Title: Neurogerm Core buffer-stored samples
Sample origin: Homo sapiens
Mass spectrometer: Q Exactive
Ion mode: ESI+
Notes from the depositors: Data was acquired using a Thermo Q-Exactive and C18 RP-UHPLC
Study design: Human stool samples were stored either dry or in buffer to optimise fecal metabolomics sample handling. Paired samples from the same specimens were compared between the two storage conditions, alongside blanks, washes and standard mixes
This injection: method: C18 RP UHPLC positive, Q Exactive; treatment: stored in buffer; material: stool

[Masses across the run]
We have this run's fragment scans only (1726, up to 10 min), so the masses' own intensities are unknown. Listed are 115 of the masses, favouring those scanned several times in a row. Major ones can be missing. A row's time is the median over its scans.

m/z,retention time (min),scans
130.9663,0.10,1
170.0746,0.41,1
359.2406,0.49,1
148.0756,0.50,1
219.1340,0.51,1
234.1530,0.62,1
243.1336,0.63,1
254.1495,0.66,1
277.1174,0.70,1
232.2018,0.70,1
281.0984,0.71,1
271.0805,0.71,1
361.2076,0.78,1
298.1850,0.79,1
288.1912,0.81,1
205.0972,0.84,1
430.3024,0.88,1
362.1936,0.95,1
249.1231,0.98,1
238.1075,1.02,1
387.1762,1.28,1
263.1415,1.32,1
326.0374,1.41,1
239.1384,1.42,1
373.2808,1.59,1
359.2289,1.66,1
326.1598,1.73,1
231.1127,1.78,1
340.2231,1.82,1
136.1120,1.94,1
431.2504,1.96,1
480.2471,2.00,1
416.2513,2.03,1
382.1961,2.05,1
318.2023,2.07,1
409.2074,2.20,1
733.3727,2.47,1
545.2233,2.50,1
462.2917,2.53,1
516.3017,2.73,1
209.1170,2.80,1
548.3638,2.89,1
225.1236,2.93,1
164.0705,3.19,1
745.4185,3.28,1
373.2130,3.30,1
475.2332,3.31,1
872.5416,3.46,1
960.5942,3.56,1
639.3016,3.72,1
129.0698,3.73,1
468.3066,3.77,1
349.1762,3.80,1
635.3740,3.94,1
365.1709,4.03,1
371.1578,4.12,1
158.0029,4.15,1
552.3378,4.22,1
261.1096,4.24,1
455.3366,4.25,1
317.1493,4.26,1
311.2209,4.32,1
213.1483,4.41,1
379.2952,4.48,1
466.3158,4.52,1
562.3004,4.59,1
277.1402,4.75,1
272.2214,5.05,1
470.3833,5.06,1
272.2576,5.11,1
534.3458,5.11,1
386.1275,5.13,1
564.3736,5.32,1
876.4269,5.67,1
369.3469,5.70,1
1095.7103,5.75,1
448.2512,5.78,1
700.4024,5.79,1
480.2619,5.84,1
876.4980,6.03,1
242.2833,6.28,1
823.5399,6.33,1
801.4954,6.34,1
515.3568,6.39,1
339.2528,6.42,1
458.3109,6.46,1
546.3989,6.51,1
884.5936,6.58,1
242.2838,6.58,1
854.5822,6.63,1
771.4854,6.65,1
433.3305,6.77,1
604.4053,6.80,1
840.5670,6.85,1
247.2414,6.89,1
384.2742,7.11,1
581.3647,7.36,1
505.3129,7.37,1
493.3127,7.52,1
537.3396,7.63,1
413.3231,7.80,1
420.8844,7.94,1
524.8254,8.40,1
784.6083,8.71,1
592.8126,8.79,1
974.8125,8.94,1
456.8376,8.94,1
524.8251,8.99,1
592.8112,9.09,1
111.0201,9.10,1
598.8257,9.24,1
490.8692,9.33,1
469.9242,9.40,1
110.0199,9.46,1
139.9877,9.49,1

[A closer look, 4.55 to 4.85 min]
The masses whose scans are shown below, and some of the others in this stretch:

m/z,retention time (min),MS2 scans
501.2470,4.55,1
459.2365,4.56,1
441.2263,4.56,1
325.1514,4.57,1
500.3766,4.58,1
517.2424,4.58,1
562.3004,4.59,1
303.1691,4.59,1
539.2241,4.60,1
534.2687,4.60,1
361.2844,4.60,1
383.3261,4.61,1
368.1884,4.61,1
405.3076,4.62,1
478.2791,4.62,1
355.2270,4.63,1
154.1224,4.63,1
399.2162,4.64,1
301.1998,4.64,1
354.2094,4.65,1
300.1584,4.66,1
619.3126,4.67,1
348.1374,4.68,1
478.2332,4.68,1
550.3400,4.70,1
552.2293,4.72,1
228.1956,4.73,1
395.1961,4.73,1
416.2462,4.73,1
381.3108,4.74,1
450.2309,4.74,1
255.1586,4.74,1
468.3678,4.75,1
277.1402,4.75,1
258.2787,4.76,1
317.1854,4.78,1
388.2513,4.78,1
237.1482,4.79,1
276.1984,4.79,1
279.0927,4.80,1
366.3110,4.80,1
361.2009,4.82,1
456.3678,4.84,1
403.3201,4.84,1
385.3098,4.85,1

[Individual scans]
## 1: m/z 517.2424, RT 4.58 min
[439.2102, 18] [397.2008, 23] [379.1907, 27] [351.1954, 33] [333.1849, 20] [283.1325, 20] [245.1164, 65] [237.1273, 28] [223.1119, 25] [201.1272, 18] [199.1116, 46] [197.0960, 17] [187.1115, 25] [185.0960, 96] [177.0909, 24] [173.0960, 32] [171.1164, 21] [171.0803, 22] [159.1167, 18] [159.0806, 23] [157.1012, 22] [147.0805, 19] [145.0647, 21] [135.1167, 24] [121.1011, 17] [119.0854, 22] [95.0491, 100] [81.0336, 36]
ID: C28H37O9+; most likely C28H36O9 as [M+H]+. No structure assigned.
Fragment ions:
  439.2102 = C26H31O6+
  397.2008 = C24H29O5+
  379.1907 = C24H27O4+
  351.1954 = C23H27O3+
  333.1849 = C23H25O2+
  283.1325 = C18H19O3+
  245.1164 = C15H17O3+
  237.1273 = C17H17O+
  223.1119 = C16H15O+
  201.1272 = C14H17O+
  199.1116 = C14H15O+
  197.0960 = C14H13O+
  187.1115 = C13H15O+
  185.0960 = C13H13O+
  177.0909 = C11H13O2+
  173.0960 = C12H13O+
  171.1164 = C13H15+
  171.0803 = C12H11O+
  159.1167 = C12H15+
  159.0806 = C11H11O+
  157.1012 = C12H13+
  147.0805 = C10H11O+
  145.0647 = C10H9O+
  135.1167 = C10H15+
  121.1011 = C9H13+
  119.0854 = C9H11+
  95.0491 = C6H7O+
  81.0336 = C5H5O+

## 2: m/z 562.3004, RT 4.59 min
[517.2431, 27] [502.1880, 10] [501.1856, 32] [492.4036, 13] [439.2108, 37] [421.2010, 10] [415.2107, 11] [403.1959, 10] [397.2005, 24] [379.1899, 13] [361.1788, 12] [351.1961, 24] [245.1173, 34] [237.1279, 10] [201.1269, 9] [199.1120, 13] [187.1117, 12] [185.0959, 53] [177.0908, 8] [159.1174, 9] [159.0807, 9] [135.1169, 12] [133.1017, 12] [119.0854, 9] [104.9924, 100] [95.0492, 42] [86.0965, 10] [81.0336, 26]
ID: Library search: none. No formula scored well. Losses from the precursor: C2H7N to 517.2431. Small ions: 159.1174 C12H15+, 135.1169 C10H15+, 133.1017 C10H13+, 119.0854 C9H11+, 95.0492 C6H7O+, 86.0965 C5H12N+, 81.0336 C5H5O+.

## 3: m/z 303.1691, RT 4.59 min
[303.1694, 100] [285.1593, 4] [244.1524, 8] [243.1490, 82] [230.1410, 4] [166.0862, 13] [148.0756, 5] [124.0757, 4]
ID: [M+H]+ of C17H22N2O3; a weak lead is CCC1=C(C)C(=O)NC1=Cc1[nH]c(C)c(CCC(=O)O)c1C or something close to it. Likely class: Tetrapyrroles and derivatives.
Fragment ions:
  303.1694 = precursor
  285.1593 = C17H21N2O2+
  243.1490 = C15H19N2O+
  166.0862 = C9H12NO2+
  148.0756 = C9H10NO+
  124.0757 = C7H10NO+
Possible structures for C17H22N2O3 [M+H]+ (probability):
  CCC1=C(C)C(=O)NC1=Cc1[nH]c(C)c(CCC(=O)O)c1C: 29%
  CCC1=C(CC)C(=Cc2[nH]cc(CCC(=O)O)c2C)NC1=O: 5%
  CCC1=C(C)C(=O)NC1=Cc1cc(C)c(CCCC(=O)O)[nH]1: 4%
  other: 62%

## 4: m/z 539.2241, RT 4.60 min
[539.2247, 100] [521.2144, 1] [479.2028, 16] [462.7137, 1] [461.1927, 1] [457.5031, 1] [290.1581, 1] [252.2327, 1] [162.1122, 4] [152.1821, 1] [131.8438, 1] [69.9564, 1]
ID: Appears at about the same time as scan 1, and together they fit one molecule, C28H36O9, as [M+H]+ there and [M+Na]+ here. So this ion is probably C28H36NaO9+.
Fragment ions:
  539.2247 = precursor
  521.2144 = C28H34NaO8+
  479.2028 = C26H32NaO7+
  461.1927 = C26H30NaO6+

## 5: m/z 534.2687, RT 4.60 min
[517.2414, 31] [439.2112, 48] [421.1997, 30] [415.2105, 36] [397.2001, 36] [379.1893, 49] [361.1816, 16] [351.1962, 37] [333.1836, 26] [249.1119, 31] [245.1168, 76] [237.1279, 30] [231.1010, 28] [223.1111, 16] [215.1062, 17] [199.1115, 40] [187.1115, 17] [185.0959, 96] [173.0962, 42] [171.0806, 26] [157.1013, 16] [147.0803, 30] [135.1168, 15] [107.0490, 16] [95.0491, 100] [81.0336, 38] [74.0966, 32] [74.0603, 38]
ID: Comes out with scan 1, and the two masses fit one molecule, C28H36O9, as [M+H]+ there and [M+NH4]+ here. That would make the ion C28H40NO9+.
Fragment ions:
  517.2414 = C28H37O9+
  439.2112 = C26H31O6+
  421.1997 = C26H29O5+
  415.2105 = C24H31O6+
  397.2001 = C24H29O5+
  351.1962 = C23H27O3+
  249.1119 = C14H17O4+
  245.1168 = C15H17O3+
  237.1279 = C17H17O+
  231.1010 = C14H15O3+
  223.1111 = C16H15O+
  215.1062 = C14H15O2+
  199.1115 = C14H15O+
  187.1115 = C13H15O+
  185.0959 = C13H13O+
  173.0962 = C12H13O+
  171.0806 = C12H11O+
  157.1013 = C12H13+
  147.0803 = C10H11O+
  135.1168 = C10H15+
  107.0490 = C7H7O+
  95.0491 = C6H7O+
  81.0336 = C5H5O+

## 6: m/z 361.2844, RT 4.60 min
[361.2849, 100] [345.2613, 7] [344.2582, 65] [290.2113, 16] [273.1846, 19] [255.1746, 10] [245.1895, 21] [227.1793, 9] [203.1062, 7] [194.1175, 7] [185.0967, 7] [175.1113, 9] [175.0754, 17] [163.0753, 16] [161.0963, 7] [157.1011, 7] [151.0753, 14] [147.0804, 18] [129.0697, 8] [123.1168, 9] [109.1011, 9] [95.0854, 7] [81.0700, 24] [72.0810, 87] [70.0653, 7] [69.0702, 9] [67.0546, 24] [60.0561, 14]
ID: Ion formula C22H37N2O2+; adduct and structure open.
Fragment ions:
  361.2849 = precursor
  344.2582 = C22H34NO2+
  290.2113 = C18H28NO2+
  273.1846 = C18H25O2+
  245.1895 = C17H25O+
  227.1793 = C17H23+
  203.1062 = C13H15O2+
  194.1175 = C11H16NO2+
  185.0967 = C13H13O+
  175.1113 = C12H15O+
  175.0754 = C11H11O2+
  163.0753 = C10H11O2+
  161.0963 = C11H13O+
  157.1011 = C12H13+
  151.0753 = C9H11O2+
  147.0804 = C10H11O+
  129.0697 = C10H9+
  123.1168 = C9H15+
  109.1011 = C8H13+
  95.0854 = C7H11+
  81.0700 = C6H9+
  72.0810 = C4H10N+
  70.0653 = C4H8N+
  69.0702 = C5H9+
  67.0546 = C5H7+

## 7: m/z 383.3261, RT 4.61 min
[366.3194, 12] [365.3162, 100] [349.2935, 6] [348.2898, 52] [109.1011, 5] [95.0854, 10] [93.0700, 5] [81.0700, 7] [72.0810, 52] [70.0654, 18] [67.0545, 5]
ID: C22H43N2O3+; most likely C22H42N2O3 as [M+H]+. No structure assigned.
Fragment ions:
  365.3162 = C22H41N2O2+
  348.2898 = C22H38NO2+
  109.1011 = C8H13+
  95.0854 = C7H11+
  93.0700 = C7H9+
  81.0700 = C6H9+
  72.0810 = C4H10N+
  70.0654 = C4H8N+
  67.0545 = C5H7+

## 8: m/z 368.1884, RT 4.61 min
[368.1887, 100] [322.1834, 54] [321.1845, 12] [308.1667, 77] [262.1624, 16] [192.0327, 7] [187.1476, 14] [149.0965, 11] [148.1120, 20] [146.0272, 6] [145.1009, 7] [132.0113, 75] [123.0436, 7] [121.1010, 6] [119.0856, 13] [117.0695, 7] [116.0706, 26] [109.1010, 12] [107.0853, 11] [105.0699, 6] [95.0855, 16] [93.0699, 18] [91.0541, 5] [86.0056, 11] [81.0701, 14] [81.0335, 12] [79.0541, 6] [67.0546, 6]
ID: C19H30NO4S+; most likely C19H29NO4S as [M+H]+. No structure assigned.
Fragment ions:
  368.1887 = precursor
  322.1834 = C18H28NO2S+
  308.1667 = C17H26NO2S+
  262.1624 = C16H24NS+
  192.0327 = C6H10NO4S+
  187.1476 = C14H19+
  149.0965 = C10H13O+
  148.1120 = C10H14N+
  146.0272 = C5H8NO2S+
  145.1009 = C11H13+
  132.0113 = C4H6NO2S+
  123.0436 = C7H7O2+
  121.1010 = C9H13+
  119.0856 = C9H11+
  117.0695 = C9H9+
  116.0706 = C5H10NO2+
  109.1010 = C8H13+
  107.0853 = C8H11+
  105.0699 = C8H9+
  95.0855 = C7H11+
  93.0699 = C7H9+
  91.0541 = C7H7+
  86.0056 = C3H4NS+
  81.0701 = C6H9+
  81.0335 = C5H5O+
  79.0541 = C6H7+
  67.0546 = C5H7+

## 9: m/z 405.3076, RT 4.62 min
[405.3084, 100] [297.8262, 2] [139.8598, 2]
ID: Elutes with scan 7, and together they fit one molecule, C22H42N2O3, as [M+H]+ there and [M+Na]+ here. That would make the ion C22H42N2NaO3+.

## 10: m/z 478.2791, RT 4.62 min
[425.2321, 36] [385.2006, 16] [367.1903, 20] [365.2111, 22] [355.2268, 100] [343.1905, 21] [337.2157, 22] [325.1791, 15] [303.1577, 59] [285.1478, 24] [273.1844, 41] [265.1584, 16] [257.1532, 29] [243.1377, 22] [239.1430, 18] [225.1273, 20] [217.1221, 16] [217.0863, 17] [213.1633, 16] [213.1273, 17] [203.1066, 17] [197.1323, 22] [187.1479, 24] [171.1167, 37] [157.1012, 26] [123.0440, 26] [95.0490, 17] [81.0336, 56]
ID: C26H40NO7+; most likely C26H36O7 as [M+NH4]+. No structure assigned.
Fragment ions:
  425.2321 = C26H33O5+
  385.2006 = C23H29O5+
  367.1903 = C23H27O4+
  365.2111 = C24H29O3+
  355.2268 = C23H31O3+
  343.1905 = C21H27O4+
  337.2157 = C23H29O2+
  285.1478 = C18H21O3+
  273.1844 = C18H25O2+
  257.1532 = C17H21O2+
  243.1377 = C16H19O2+
  239.1430 = C17H19O+
  225.1273 = C16H17O+
  217.1221 = C14H17O2+
  217.0863 = C13H13O3+
  213.1633 = C16H21+
  213.1273 = C15H17O+
  203.1066 = C13H15O2+
  197.1323 = C15H17+
  187.1479 = C14H19+
  171.1167 = C13H15+
  157.1012 = C12H13+
  123.0440 = C7H7O2+
  95.0490 = C6H7O+
  81.0336 = C5H5O+

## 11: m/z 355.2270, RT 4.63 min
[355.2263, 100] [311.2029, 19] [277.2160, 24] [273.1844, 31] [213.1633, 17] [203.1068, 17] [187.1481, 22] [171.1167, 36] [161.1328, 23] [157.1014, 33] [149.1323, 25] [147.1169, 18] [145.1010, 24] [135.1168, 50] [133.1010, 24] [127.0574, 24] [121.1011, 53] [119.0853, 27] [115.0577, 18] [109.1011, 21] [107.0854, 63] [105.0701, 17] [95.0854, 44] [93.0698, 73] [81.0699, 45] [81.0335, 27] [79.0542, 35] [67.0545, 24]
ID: Ion formula probably C23H31O3+.
Fragment ions:
  355.2263 = precursor
  273.1844 = C18H25O2+
  213.1633 = C16H21+
  203.1068 = C13H15O2+
  187.1481 = C14H19+
  171.1167 = C13H15+
  161.1328 = C12H17+
  157.1014 = C12H13+
  149.1323 = C11H17+
  147.1169 = C11H15+
  145.1010 = C11H13+
  135.1168 = C10H15+
  133.1010 = C10H13+
  121.1011 = C9H13+
  119.0853 = C9H11+
  109.1011 = C8H13+
  107.0854 = C8H11+
  105.0701 = C8H9+
  95.0854 = C7H11+
  93.0698 = C7H9+
  81.0699 = C6H9+
  81.0335 = C5H5O+
  79.0542 = C6H7+
  67.0545 = C5H7+

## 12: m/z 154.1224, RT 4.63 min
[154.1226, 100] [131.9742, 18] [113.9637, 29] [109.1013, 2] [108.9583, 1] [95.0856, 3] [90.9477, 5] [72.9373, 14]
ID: Ion formula C9H16NO+; adduct and structure open.

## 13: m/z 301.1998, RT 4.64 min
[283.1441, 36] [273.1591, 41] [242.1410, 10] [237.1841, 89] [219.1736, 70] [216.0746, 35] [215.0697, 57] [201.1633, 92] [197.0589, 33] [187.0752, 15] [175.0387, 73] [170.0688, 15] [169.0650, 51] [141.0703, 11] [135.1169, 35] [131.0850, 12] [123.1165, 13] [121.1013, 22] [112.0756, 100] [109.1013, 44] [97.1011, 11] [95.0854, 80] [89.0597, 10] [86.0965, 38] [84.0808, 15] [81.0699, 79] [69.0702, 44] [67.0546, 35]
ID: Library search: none. No formula scored well. Losses from the precursor: CH2O2 + H2O to 237.1841. Small ions: 141.0703 C11H9+, 135.1169 C10H15+, 131.0850 C10H11+, 123.1165 C9H15+, 121.1013 C9H13+, 112.0756 C6H10NO+, 109.1013 C8H13+, 97.1011 C7H13+, 95.0854 C7H11+, 89.0597 C4H9O2+, 86.0965 C5H12N+, 84.0808 C5H10N+, 81.0699 C6H9+, 69.0702 C5H9+, 67.0546 C5H7+. Possible markers: 86.0965 (leucine or isoleucine immonium).

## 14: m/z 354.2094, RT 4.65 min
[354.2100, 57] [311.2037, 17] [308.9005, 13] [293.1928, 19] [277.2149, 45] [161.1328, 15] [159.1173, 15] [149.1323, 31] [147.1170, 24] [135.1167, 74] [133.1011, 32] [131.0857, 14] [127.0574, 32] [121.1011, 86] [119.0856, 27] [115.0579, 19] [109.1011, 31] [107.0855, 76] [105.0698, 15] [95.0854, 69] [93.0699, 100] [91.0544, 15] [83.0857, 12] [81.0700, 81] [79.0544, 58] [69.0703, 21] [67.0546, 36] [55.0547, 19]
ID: Ion formula probably C19H32NO3S+.
Fragment ions:
  354.2100 = precursor
  311.2037 = C18H31O2S+
  293.1928 = C18H29OS+
  161.1328 = C12H17+
  159.1173 = C12H15+
  149.1323 = C11H17+
  147.1170 = C11H15+
  135.1167 = C10H15+
  133.1011 = C10H13+
  131.0857 = C10H11+
  127.0574 = C7H11S+
  121.1011 = C9H13+
  119.0856 = C9H11+
  115.0579 = C6H11S+
  109.1011 = C8H13+
  107.0855 = C8H11+
  105.0698 = C8H9+
  95.0854 = C7H11+
  93.0699 = C7H9+
  91.0544 = C7H7+
  83.0857 = C6H11+
  81.0700 = C6H9+
  79.0544 = C6H7+
  69.0703 = C5H9+
  67.0546 = C5H7+
  55.0547 = C4H7+

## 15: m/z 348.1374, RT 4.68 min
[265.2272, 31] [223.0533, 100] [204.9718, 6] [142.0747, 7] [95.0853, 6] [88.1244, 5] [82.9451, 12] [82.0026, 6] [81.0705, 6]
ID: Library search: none. No formula scored well. Small ions: 95.0853 C7H11+, 81.0705 C6H9+.

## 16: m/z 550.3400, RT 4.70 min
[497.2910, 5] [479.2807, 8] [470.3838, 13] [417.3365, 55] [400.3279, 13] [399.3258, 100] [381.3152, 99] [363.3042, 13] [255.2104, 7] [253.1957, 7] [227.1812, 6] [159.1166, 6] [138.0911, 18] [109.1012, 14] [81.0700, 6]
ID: C27H52NO8S+; most likely C27H48O8S as [M+NH4]+. No structure assigned.

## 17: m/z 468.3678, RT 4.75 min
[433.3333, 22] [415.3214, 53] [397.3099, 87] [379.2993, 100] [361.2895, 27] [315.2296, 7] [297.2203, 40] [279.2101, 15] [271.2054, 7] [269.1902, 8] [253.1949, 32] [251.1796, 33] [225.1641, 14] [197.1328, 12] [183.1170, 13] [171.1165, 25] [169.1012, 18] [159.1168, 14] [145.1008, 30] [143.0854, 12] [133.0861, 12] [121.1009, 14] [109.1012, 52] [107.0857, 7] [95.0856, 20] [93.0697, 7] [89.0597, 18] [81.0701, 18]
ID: C27H50NO5+; most likely C27H46O5 as [M+NH4]+. No structure assigned. Likely class: Steroids and steroid derivatives.
Fragment ions:
  415.3214 = C27H43O3+
  397.3099 = C27H41O2+
  379.2993 = C27H39O+
  253.1949 = C19H25+
  251.1796 = C19H23+
  225.1641 = C17H21+
  197.1328 = C15H17+
  183.1170 = C14H15+
  171.1165 = C13H15+
  169.1012 = C13H13+
  159.1168 = C12H15+
  145.1008 = C11H13+
  143.0854 = C11H11+
  121.1009 = C9H13+
  109.1012 = C8H13+
  107.0857 = C8H11+
  95.0856 = C7H11+
  93.0697 = C7H9+
  81.0701 = C6H9+

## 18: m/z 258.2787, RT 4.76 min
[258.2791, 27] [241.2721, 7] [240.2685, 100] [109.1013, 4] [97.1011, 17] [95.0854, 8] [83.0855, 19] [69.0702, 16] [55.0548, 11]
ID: C16H36NO+; most likely C16H35NO as [M+H]+. No structure assigned.
Fragment ions:
  258.2791 = precursor
  240.2685 = C16H34N+
  109.1013 = C8H13+
  97.1011 = C7H13+
  95.0854 = C7H11+
  83.0855 = C6H11+
  69.0702 = C5H9+
  55.0548 = C4H7+
Possible structures for C16H35NO [M+H]+ (probability):
  1-aminohexadecan-2-ol, CCCCCCCCCCCCCCC(O)CN: 22%
  CCCCCCCCCCCCC(O)CCCN (in silico): 3%
  other: 75%

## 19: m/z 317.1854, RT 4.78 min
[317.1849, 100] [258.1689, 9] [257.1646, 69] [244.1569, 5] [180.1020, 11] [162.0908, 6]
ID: C18H25N2O3+; most likely C18H24N2O3 as [M+H]+. No structure assigned. Likely class: Tetrapyrroles and derivatives.
Fragment ions:
  317.1849 = precursor
  257.1646 = C16H21N2O+
  180.1020 = C10H14NO2+
  162.0908 = C10H12NO+

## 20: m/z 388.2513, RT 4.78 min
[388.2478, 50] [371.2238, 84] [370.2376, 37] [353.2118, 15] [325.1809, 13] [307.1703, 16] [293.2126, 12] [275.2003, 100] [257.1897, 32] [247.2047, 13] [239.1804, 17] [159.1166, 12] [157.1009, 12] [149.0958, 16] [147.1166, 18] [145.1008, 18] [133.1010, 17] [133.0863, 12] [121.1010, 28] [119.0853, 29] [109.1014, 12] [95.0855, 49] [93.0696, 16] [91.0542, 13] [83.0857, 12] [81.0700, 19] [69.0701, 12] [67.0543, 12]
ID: Ion formula probably C20H38NO4S+.
Fragment ions:
  388.2478 = precursor
  371.2238 = C20H35O4S+
  275.2003 = C18H27O2+
  257.1897 = C18H25O+
  247.2047 = C17H27O+
  239.1804 = C18H23+
  159.1166 = C12H15+
  157.1009 = C12H13+
  149.0958 = C10H13O+
  147.1166 = C11H15+
  145.1008 = C11H13+
  133.1010 = C10H13+
  121.1010 = C9H13+
  119.0853 = C9H11+
  109.1014 = C8H13+
  95.0855 = C7H11+
  93.0696 = C7H9+
  91.0542 = C7H7+
  83.0857 = C6H11+
  81.0700 = C6H9+
  69.0701 = C5H9+
  67.0543 = C5H7+

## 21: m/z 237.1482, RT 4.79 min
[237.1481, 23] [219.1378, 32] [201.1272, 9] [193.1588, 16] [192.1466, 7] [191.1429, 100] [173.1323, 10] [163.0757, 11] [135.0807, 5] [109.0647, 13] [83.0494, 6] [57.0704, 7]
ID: Ion formula C14H21O3+; adduct and structure open.
Fragment ions:
  237.1481 = precursor
  219.1378 = C14H19O2+
  201.1272 = C14H17O+
  193.1588 = C13H21O+
  191.1429 = C13H19O+
  173.1323 = C13H17+
  163.0757 = C10H11O2+
  135.0807 = C9H11O+
  109.0647 = C7H9O+
  83.0494 = C5H7O+
  57.0704 = C4H9+

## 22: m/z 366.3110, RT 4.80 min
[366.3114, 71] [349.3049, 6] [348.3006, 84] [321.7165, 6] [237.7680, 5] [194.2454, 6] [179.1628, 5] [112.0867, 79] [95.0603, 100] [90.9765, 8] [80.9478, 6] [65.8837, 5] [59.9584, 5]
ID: C21H40N3O2+; most likely C21H39N3O2 as [M+H]+. No structure assigned. Likely class: Fatty Acyls.
Fragment ions:
  366.3114 = precursor
  348.3006 = C21H38N3O+
  112.0867 = C5H10N3+
  95.0603 = C5H7N2+

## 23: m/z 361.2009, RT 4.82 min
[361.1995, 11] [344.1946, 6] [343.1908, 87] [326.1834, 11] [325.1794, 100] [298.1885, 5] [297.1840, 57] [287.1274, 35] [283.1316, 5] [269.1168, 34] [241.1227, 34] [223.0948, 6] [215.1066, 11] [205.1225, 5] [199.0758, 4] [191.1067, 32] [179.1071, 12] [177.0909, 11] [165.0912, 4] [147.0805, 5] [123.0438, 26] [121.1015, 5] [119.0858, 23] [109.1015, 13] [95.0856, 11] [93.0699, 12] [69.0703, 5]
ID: Ion formula C21H29O5+; adduct and structure open.
Fragment ions:
  361.1995 = precursor
  343.1908 = C21H27O4+
  325.1794 = C21H25O3+
  297.1840 = C20H25O2+
  287.1274 = C17H19O4+
  241.1227 = C16H17O2+
  215.1066 = C14H15O2+
  205.1225 = C13H17O2+
  199.0758 = C13H11O2+
  191.1067 = C12H15O2+
  179.1071 = C11H15O2+
  177.0909 = C11H13O2+
  165.0912 = C10H13O2+
  147.0805 = C10H11O+
  123.0438 = C7H7O2+
  121.1015 = C9H13+
  119.0858 = C9H11+
  109.1015 = C8H13+
  95.0856 = C7H11+
  93.0699 = C7H9+
  69.0703 = C5H9+

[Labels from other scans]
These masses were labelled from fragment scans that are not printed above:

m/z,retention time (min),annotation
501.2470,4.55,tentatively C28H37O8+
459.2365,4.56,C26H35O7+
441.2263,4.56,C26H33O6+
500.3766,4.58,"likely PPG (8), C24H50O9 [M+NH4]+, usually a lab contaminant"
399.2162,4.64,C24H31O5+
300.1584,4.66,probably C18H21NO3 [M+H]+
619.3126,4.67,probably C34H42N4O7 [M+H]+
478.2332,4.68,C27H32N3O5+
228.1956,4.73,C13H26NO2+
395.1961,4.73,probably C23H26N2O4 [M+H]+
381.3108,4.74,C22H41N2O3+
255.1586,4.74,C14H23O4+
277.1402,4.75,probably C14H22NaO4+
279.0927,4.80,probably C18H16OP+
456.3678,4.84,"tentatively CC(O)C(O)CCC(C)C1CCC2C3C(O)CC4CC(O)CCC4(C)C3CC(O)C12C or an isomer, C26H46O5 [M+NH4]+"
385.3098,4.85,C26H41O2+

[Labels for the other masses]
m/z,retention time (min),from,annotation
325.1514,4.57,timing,probably [M+Na]+ of the molecule that gives 303.1691 (tentatively CCC1=C(C)C(=O)NC1=Cc1[nH]c(C)c(CCC(=O)O)c1C or an isomer)
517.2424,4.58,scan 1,probably C28H36O9 [M+H]+
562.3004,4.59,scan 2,no label
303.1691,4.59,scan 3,"tentatively CCC1=C(C)C(=O)NC1=Cc1[nH]c(C)c(CCC(=O)O)c1C or an isomer, C17H22N2O3 [M+H]+"
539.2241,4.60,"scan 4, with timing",probably [M+Na]+ of the molecule that gives 517.2424 (C28H36O9)
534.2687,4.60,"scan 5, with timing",probably [M+NH4]+ of the molecule that gives 517.2424 (C28H36O9)
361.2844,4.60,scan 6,C22H37N2O2+
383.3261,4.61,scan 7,probably C22H42N2O3 [M+H]+
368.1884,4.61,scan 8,probably C19H29NO4S [M+H]+
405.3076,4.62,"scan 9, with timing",probably [M+Na]+ of the molecule that gives 383.3261 (C22H42N2O3)
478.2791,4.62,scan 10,probably C26H36O7 [M+NH4]+
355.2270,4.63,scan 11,tentatively C23H31O3+
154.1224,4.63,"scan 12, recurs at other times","probably C9H16NO+ (perhaps background, or a peak's tail)"
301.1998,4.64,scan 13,no label
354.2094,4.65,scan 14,tentatively C19H32NO3S+
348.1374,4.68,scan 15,no label
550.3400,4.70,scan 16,probably C27H48O8S [M+NH4]+
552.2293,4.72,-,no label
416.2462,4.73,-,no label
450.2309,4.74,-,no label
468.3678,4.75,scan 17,probably C27H46O5 [M+NH4]+
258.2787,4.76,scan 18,probably C16H35NO [M+H]+
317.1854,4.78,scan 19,probably C18H24N2O3 [M+H]+
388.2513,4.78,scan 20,tentatively C20H38NO4S+
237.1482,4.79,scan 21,C14H21O3+
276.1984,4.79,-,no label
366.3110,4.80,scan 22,probably C21H39N3O2 [M+H]+
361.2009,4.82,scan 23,C21H29O5+
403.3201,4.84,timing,probably [M+H-2H2O]+ of the molecule that gives 456.3678 (C26H46O5)

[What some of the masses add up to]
- At 4.58 min, 3 masses probably come from one molecule, C28H36O9: 517.2424 [M+H]+, 539.2241 [M+Na]+ and 534.2687 [M+NH4]+.
- At 4.59 min, 2 masses probably come from one molecule, tentatively CCC1=C(C)C(=O)NC1=Cc1[nH]c(C)c(CCC(=O)O)c1C or an isomer (C17H22N2O3): 303.1691 [M+H]+ and 325.1514 [M+Na]+.
- At 4.61 min, 2 masses probably come from one molecule, C22H42N2O3: 383.3261 [M+H]+ and 405.3076 [M+Na]+.
- At 4.84 min, 2 masses probably come from one molecule, tentatively CC(O)C(O)CCC(C)C1CCC2C3C(O)CC4CC(O)CCC4(C)C3CC(O)C12C or an isomer (C26H46O5): 456.3678 [M+NH4]+ and 403.3201 [M+H-2H2O]+.